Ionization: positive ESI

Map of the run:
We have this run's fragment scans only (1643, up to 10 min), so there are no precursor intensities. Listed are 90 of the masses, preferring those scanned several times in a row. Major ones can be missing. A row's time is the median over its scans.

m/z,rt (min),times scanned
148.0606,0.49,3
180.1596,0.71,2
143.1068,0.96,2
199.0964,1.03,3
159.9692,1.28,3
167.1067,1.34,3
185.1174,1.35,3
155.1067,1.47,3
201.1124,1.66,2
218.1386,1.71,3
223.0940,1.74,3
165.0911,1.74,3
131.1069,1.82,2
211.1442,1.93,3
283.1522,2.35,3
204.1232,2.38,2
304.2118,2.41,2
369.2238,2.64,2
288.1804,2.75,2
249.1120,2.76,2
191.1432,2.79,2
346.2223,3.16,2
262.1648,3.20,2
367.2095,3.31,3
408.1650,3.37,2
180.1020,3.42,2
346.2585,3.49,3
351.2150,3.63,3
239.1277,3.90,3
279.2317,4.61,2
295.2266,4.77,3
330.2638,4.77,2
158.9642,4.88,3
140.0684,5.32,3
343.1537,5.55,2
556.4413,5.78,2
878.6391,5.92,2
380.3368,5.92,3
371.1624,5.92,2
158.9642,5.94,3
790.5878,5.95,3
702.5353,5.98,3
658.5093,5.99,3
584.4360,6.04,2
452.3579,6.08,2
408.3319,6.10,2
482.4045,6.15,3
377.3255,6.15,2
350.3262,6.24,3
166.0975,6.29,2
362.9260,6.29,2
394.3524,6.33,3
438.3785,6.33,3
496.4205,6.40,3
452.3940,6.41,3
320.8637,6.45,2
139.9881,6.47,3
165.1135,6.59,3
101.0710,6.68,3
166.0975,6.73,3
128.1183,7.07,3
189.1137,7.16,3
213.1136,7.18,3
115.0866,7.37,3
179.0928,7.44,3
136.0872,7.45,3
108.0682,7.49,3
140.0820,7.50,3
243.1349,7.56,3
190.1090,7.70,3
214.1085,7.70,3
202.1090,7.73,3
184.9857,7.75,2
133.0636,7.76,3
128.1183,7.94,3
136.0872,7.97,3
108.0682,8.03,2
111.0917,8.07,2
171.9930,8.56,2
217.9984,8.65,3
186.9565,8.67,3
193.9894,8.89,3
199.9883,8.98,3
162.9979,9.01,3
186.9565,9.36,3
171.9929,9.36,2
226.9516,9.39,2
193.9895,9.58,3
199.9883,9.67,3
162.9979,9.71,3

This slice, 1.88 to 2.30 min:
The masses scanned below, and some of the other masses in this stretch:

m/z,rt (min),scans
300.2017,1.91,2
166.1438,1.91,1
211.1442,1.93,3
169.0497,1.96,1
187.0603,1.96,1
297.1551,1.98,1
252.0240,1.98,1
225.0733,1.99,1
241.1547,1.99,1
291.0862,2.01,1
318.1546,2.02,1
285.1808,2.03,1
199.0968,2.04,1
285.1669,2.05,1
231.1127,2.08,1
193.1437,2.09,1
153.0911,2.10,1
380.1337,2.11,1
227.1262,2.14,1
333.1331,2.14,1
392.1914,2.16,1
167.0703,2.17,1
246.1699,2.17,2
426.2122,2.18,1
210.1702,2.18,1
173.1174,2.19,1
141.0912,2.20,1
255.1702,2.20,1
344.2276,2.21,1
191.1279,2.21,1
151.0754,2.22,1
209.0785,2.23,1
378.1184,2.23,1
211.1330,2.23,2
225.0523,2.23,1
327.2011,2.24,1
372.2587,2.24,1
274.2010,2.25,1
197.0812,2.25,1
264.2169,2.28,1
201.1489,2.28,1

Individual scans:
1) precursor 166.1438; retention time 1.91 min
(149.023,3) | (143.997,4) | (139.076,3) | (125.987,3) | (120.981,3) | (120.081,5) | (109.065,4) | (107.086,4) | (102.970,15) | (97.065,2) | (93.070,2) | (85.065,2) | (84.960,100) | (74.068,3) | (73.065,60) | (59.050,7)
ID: Likely formula C7H16O3 ([M+NH4]+, ion C7H20NO3+). Some main peaks are unassigned, so the spectrum may be mixed.

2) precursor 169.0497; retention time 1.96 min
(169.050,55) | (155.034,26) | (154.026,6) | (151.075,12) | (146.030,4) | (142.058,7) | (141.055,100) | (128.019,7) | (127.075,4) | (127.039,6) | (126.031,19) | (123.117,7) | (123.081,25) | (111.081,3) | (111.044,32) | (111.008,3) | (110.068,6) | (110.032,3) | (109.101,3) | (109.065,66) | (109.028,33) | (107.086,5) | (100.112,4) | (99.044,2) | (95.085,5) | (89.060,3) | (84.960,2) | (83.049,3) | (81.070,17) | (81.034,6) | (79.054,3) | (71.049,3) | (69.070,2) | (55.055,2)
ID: Likely formula C8H8O4 ([M+H]+, ion C8H9O4+). Estimated probability 0.95.
Ranked candidates for C8H8O4 [M+H]+:
- 2,6-Dimethoxyquinone, COC1=CC(=O)C=C(OC)C1=O 0.18
- 2,5-Dimethoxy-1,4-benzoquinone, COC1=CC(=O)C(OC)=CC1=O 0.14
- 4,5-dimethoxycyclohexa-3,5-diene-1,2-dione, COC1=CC(=O)C(=O)C=C1OC 0.05
- 3,5-dimethoxycyclohexa-3,5-diene-1,2-dione, COC1=CC(=O)C(=O)C(OC)=C1 0.04
- not listed 0.59
Annotated peaks:
- 169.050: precursor
- 155.034: C7H7O4+ (CH2 lost)
- 141.055: C7H9O3+ (CO lost)
- 127.039: C6H7O3+ (C2H2O lost)
- 126.031: C6H6O3+•
- 111.044: C6H7O2+ (C2H2O2 lost)
- 109.028: C6H5O2+ (C2H4O2 lost)
- 81.070: C6H9+ (C2O4 lost)
- 81.034: C5H5O+ (C3H4O3 lost)

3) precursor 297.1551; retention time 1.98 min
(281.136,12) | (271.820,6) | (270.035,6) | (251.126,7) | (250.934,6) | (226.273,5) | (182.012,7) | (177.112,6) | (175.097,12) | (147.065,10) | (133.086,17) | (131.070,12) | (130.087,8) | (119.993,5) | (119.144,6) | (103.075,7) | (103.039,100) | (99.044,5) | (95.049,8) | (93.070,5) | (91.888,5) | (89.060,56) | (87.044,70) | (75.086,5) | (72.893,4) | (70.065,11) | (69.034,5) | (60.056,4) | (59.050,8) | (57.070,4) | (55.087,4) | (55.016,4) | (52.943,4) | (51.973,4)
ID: Probably not a sample metabolite as such: magnesium adduct ion, MgC17H23NO2+. Estimated probability 0.78.

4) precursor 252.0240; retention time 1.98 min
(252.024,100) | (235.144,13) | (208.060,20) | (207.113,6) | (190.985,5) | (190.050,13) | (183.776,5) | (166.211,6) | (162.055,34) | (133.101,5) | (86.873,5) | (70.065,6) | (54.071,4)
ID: No confident formula. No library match.

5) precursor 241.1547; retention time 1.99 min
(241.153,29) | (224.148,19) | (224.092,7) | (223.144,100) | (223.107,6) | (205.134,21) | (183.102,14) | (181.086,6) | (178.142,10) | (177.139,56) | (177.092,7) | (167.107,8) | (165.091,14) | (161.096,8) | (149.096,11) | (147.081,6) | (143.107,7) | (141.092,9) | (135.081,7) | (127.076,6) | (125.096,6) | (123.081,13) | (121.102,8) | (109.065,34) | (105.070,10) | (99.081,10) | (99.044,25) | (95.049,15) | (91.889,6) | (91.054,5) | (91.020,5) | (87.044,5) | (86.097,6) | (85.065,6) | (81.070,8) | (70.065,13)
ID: Likely formula C12H20N2O3 ([M+H]+, ion C12H21N2O3+). Estimated probability 0.84.
Annotated peaks:
- 241.153: precursor
- 223.144: C12H19N2O2+ (H2O lost)
- 205.134: C12H17N2O+ (2 H2O lost)
- 183.102: C10H15O3+ (C2H6N2 lost)
- 181.086: C10H13O3+ (C2H8N2 lost)
- 177.139: C11H17N2+ (CH2O2 + H2O lost)
- 177.092: C11H13O2+
- 167.107: C10H15O2+ (C2H6N2O lost)
- 165.091: C10H13O2+ (C2H8N2O lost)
- 161.096: C11H13O+
- 149.096: C10H13O+ (C2H8N2O2 lost)
- 147.081: C10H11O+
- 143.107: C8H15O2+ (C4H6N2O lost)
- 141.092: C8H13O2+
- 135.081: C9H11O+
- 127.076: C7H11O2+
- 125.096: C8H13O+
- 123.081: C8H11O+
- 121.102: C9H13+
- 109.065: C7H9O+
- 105.070: C8H9+
- 99.081: C6H11O+
- 99.044: C5H7O2+
- 95.049: C6H7O+
- 91.054: C7H7+
- 87.044: C4H7O2+
- 86.097: C5H12N+
- 85.065: C5H9O+
- 81.070: C6H9+
- 70.065: C4H8N+

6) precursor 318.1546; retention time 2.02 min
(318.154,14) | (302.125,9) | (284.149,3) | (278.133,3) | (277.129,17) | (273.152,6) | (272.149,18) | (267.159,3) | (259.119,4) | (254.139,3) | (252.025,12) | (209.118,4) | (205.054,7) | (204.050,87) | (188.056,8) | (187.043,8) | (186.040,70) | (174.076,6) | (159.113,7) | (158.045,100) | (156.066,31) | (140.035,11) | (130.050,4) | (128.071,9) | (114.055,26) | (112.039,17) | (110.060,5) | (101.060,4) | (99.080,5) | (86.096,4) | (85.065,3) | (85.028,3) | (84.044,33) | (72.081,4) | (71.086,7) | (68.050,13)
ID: Likely formula C14H23NO7 ([M+H]+, ion C14H24NO7+). Estimated probability 0.97. Likely class: Carboxylic acids and derivatives.
Annotated peaks:
- 318.154: precursor
- 277.129: C12H21O7+ (C2H3N lost)
- 272.149: C13H22NO5+ (CH2O2 lost)
- 204.050: C7H10NO6+
- 188.056: C7H10NO5+
- 186.040: C7H8NO5+
- 174.076: C7H12NO4+
- 158.045: C6H8NO4+
- 156.066: C7H10NO3+
- 140.035: C6H6NO3+
- 128.071: C6H10NO2+
- 114.055: C5H8NO2+
- 112.039: C5H6NO2+
- 110.060: C6H8NO+
- 99.080: C6H11O+
- 84.044: C4H6NO+
- 71.086: C5H11+
- 68.050: C4H6N+

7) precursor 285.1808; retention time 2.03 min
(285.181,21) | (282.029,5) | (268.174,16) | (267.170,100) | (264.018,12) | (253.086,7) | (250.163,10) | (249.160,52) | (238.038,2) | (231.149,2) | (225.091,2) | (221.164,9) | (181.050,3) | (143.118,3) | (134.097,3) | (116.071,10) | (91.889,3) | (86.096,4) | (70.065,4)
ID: Precursor loses H2O to 267.170, 2 H2O to 249.160. Tentative formulas, best first: C14H25N2O4+ 0.94. The first would be C14H24N2O4 as [M+H]+. If C14H25N2O4+: assigned ions: 267.170 C14H23N2O3+, 249.160 C14H21N2O2+, 221.164 C13H21N2O+, 116.071 C5H10NO2+, 86.096 C5H12N+. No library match.

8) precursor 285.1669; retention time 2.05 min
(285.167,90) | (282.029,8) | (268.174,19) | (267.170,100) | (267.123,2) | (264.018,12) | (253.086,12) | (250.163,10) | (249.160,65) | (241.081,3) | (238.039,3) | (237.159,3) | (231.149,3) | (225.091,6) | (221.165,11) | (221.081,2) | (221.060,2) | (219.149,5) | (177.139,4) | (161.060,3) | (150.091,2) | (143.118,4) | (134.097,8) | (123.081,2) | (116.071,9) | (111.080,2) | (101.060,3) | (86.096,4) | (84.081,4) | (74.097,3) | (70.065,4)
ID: Small ions: 134.097 C9H12N+. No confident formula. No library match.

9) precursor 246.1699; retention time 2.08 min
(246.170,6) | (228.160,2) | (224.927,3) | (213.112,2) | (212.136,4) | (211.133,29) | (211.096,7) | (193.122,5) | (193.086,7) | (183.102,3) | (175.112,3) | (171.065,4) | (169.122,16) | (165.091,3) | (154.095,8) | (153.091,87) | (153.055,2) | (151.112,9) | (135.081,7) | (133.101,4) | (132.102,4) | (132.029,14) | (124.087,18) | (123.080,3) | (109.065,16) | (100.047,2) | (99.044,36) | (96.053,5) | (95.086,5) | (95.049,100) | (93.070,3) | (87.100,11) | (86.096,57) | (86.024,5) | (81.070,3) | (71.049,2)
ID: Composition C12H24NO4+; not identified further. Estimated probability 1.00.
Annotated peaks:
- 246.170: precursor
- 211.133: C12H19O3+ (H2O + NH3 lost)
- 193.122: C12H17O2+ (2 H2O + NH3 lost)
- 169.122: C10H17O2+ (C2H7NO2 lost)
- 153.091: C9H13O2+
- 151.112: C10H15O+
- 135.081: C9H11O+
- 109.065: C7H9O+
- 99.044: C5H7O2+
- 95.086: C7H11+
- 95.049: C6H7O+

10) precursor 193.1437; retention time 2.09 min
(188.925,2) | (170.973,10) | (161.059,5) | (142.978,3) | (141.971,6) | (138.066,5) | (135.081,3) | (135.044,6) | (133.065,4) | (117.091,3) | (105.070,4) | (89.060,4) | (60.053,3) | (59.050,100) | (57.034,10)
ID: Likely formula C9H20O4 ([M+H]+, ion C9H21O4+). Estimated probability 0.95. Likely class: Organooxygen compounds.
Ranked candidates for C9H20O4 [M+H]+:
- 2-[2-(2-hydroxypropoxy)propoxy]propan-1-ol, CC(O)COC(C)COC(C)CO 0.34
- 3-[3-(3-hydroxypropoxy)propoxy]propan-1-ol, OCCCOCCCOCCCO 0.28
- 1-[2-(2-hydroxypropoxy)propoxy]propan-2-ol, CC(O)COCC(C)OCC(C)O 0.05
- not listed 0.33
Annotated peaks:
- 59.050: C3H7O+
- 57.034: C3H5O+

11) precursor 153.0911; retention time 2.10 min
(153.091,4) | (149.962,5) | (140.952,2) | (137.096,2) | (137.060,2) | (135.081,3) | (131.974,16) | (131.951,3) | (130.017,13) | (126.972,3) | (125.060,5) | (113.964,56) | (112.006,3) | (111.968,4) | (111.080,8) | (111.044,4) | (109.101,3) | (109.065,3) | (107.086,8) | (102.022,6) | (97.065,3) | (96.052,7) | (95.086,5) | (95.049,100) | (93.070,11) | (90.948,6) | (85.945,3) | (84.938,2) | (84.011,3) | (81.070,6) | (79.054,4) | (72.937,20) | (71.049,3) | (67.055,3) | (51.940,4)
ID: Likely formula C9H12O2 ([M+H]+, ion C9H13O2+). Estimated probability 0.90.
Annotated peaks:
- 153.091: precursor
- 125.060: C7H9O2+ (C2H4 lost)
- 111.080: C7H11O+ (C2H2O lost)
- 107.086: C8H11+ (CH2O2 lost)
- 95.086: C7H11+ (C2H2O2 lost)
- 95.049: C6H7O+ (C3H6O lost)
- 93.070: C7H9+ (C2H4O2 lost)
- 81.070: C6H9+ (C3H4O2 lost)
- 79.054: C6H7+ (C3H6O2 lost)

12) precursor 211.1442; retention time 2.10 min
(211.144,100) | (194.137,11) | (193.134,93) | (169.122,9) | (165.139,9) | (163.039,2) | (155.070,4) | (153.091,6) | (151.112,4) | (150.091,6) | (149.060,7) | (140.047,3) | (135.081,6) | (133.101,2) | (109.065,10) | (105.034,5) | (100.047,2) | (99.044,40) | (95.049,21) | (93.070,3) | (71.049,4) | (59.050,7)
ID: Composition C11H19N2O2+; not identified further. Estimated probability 0.99.
Annotated peaks:
- 211.144: precursor
- 193.134: C11H17N2O+ (H2O lost)
- 169.122: C10H17O2+ (CH2N2 lost)
- 165.139: C10H17N2+ (CH2O2 lost)
- 153.091: C9H13O2+ (C2H6N2 lost)
- 151.112: C10H15O+ (CH4N2O lost)
- 150.091: C9H12NO+ (C2H7NO lost)
- 135.081: C9H11O+ (C2H8N2O lost)
- 109.065: C7H9O+
- 105.034: C7H5O+
- 99.044: C5H7O2+
- 95.049: C6H7O+
- 71.049: C4H7O+
- 59.050: C3H7O+

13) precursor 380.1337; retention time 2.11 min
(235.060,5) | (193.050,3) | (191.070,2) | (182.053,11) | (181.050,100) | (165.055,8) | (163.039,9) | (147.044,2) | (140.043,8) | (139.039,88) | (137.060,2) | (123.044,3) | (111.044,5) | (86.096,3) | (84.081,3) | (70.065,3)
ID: Likely formula C18H18O8 ([M+NH4]+, ion C18H22NO8+). Estimated probability 0.98.
Annotated peaks:
- 235.060: C12H11O5+
- 181.050: C9H9O4+
- 165.055: C9H9O3+
- 163.039: C9H7O3+
- 139.039: C7H7O3+
- 111.044: C6H7O2+

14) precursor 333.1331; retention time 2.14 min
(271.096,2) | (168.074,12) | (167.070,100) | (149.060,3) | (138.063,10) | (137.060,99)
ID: Level 3: related to the [M+H]+ ion of Epiafzelechin Trimethyl Ether, COc1ccc(C2Oc3cc(OC)cc(OC)c3CC2O)cc1, with +O (+15.9949 Da). Ion C18H21O6+, neutral C18H20O6. Reads as an extra oxygen (hydroxylated or oxidized form). The scaffold is a hypothesis.
Annotated peaks:
- 167.070: C9H11O3+
- 137.060: C8H9O2+

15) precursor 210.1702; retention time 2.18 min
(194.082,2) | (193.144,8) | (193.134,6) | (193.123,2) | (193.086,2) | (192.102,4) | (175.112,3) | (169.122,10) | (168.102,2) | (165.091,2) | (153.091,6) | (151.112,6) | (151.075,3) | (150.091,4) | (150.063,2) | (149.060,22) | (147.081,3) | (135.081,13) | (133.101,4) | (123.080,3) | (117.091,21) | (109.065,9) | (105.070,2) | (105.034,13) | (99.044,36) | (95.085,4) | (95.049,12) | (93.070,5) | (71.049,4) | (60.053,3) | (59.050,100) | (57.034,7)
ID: Likely formula C9H20O4 ([M+NH4]+, ion C9H24NO4+). Estimated probability 0.92. Likely class: Organooxygen compounds.
Annotated peaks:
- 193.144: C9H21O4+ (NH3 lost)
- 117.091: C6H13O2+
- 109.065: C7H9O+
- 99.044: C5H7O2+
- 95.049: C6H7O+
- 93.070: C7H9+
- 59.050: C3H7O+
- 57.034: C3H5O+

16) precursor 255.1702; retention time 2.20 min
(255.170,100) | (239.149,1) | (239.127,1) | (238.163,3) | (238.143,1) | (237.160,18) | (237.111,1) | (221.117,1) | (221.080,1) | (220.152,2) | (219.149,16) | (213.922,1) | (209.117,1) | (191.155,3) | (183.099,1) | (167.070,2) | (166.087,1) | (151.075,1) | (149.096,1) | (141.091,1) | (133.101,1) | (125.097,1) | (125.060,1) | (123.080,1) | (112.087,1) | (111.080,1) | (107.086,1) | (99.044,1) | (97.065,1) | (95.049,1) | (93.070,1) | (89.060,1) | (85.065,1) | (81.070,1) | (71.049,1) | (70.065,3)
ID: Composition C13H23N2O3+; not identified further. Estimated probability 0.96.
Annotated peaks:
- 255.170: precursor
- 237.160: C13H21N2O2+ (H2O lost)
- 219.149: C13H19N2O+ (2 H2O lost)
- 209.117: C12H17O3+ (CH6N2 lost)
- 191.155: C12H19N2+ (CH2O2 + H2O lost)
- 167.070: C9H11O3+ (C4H12N2 lost)
- 151.075: C9H11O2+
- 141.091: C8H13O2+
- 123.080: C8H11O+
- 111.080: C7H11O+
- 107.086: C8H11+
- 99.044: C5H7O2+
- 93.070: C7H9+
- 81.070: C6H9+
- 70.065: C4H8N+

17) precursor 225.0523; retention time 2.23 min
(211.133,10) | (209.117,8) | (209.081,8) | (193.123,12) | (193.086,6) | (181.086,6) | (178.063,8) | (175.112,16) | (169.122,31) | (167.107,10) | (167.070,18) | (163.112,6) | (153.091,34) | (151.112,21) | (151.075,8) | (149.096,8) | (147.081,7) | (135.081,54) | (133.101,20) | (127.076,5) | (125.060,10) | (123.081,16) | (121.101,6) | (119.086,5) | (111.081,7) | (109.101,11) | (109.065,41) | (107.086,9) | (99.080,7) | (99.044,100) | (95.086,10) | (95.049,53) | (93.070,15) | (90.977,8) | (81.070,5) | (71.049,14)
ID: Best ion formula, uncertain: C9H14KO4+. This ion alone may not settle the call. Estimated probability 0.68.
Annotated peaks:
- 167.070: C9H11O3+
- 151.075: C9H11O2+
- 135.081: C9H11O+
- 127.076: C7H11O2+ (C2H3KO2 lost)
- 125.060: C7H9O2+ (C2H5KO2 lost)
- 123.081: C8H11O+
- 111.081: C7H11O+
- 109.065: C7H9O+
- 107.086: C8H11+
- 99.080: C6H11O+
- 99.044: C5H7O2+
- 95.086: C7H11+
- 95.049: C6H7O+
- 93.070: C7H9+
- 81.070: C6H9+
- 71.049: C4H7O+

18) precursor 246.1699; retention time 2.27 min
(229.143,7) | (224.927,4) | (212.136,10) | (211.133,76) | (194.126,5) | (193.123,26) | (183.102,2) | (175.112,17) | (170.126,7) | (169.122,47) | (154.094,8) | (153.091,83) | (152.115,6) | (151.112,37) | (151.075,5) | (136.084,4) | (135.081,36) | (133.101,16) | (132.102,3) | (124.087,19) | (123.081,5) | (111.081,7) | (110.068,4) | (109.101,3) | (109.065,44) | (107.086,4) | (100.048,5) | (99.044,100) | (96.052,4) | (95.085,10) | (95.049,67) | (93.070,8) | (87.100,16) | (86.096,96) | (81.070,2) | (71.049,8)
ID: Composition C12H24NO4+; not identified further. Estimated probability 1.00.
Annotated peaks:
- 229.143: C12H21O4+ (NH3 lost)
- 211.133: C12H19O3+ (H2O + NH3 lost)
- 193.123: C12H17O2+ (2 H2O + NH3 lost)
- 175.112: C12H15O+
- 169.122: C10H17O2+ (C2H7NO2 lost)
- 153.091: C9H13O2+
- 151.112: C10H15O+
- 151.075: C9H11O2+
- 135.081: C9H11O+
- 133.101: C10H13+
- 123.081: C8H11O+
- 111.081: C7H11O+
- 109.065: C7H9O+
- 107.086: C8H11+
- 99.044: C5H7O2+
- 95.085: C7H11+
- 95.049: C6H7O+
- 93.070: C7H9+
- 71.049: C4H7O+

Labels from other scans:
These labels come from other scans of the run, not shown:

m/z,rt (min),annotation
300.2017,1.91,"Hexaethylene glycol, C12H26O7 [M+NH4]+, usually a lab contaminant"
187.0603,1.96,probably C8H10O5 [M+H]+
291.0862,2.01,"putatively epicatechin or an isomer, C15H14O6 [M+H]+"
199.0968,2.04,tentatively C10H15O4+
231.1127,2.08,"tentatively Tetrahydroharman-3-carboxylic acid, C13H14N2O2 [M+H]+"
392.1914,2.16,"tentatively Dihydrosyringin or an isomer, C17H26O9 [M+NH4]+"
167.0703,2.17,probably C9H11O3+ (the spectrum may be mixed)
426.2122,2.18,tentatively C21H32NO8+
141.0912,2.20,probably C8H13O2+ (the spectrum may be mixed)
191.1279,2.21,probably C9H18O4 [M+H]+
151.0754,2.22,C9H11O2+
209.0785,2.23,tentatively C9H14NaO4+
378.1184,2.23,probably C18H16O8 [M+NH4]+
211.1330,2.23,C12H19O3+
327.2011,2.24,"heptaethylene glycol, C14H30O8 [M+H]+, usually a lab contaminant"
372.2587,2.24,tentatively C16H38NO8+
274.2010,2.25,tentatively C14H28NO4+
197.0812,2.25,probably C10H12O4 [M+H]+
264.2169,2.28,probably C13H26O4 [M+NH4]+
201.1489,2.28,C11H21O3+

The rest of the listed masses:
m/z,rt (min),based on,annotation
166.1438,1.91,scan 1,probably C7H16O3 [M+NH4]+ (the spectrum may be mixed)
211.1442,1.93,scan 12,C11H19N2O2+
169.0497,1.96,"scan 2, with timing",probably [M+H-H2O]+ of the molecule that gives 187.0603 (C8H10O5)
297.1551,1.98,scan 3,probably a magnesium adduct ion
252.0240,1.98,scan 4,unassigned
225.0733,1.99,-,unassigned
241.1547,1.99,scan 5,probably C12H20N2O3 [M+H]+
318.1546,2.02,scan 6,probably C14H23NO7 [M+H]+
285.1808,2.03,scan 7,unassigned
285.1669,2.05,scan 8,unassigned
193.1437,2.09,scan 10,probably C9H20O4 [M+H]+
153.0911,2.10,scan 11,probably C9H12O2 [M+H]+
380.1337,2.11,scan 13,probably C18H18O8 [M+NH4]+
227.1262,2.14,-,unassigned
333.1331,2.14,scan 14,probably C18H20O6 [M+H]+
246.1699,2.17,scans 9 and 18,C12H24NO4+
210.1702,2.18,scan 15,probably C9H20O4 [M+NH4]+
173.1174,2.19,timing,probably [M+H-H2O]+ of the molecule that gives 191.1279 (C9H18O4)
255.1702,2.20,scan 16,C13H23N2O3+
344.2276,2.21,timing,"probably [M+NH4]+ of the molecule that gives 327.2011 (heptaethylene glycol), usually a lab contaminant"
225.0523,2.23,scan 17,tentatively C9H14KO4+

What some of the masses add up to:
- At 1.96 min, 2 masses probably come from one molecule, C8H10O5: 187.0603 [M+H]+ and 169.0497 [M+H-H2O]+.
- At 2.21 min, 2 masses probably come from one molecule, C9H18O4: 191.1279 [M+H]+ and 173.1174 [M+H-H2O]+.
- At 2.24 min, 2 masses probably come from one molecule, heptaethylene glycol (C14H30O8), usually a lab contaminant: 327.2011 [M+H]+ and 344.2276 [M+NH4]+.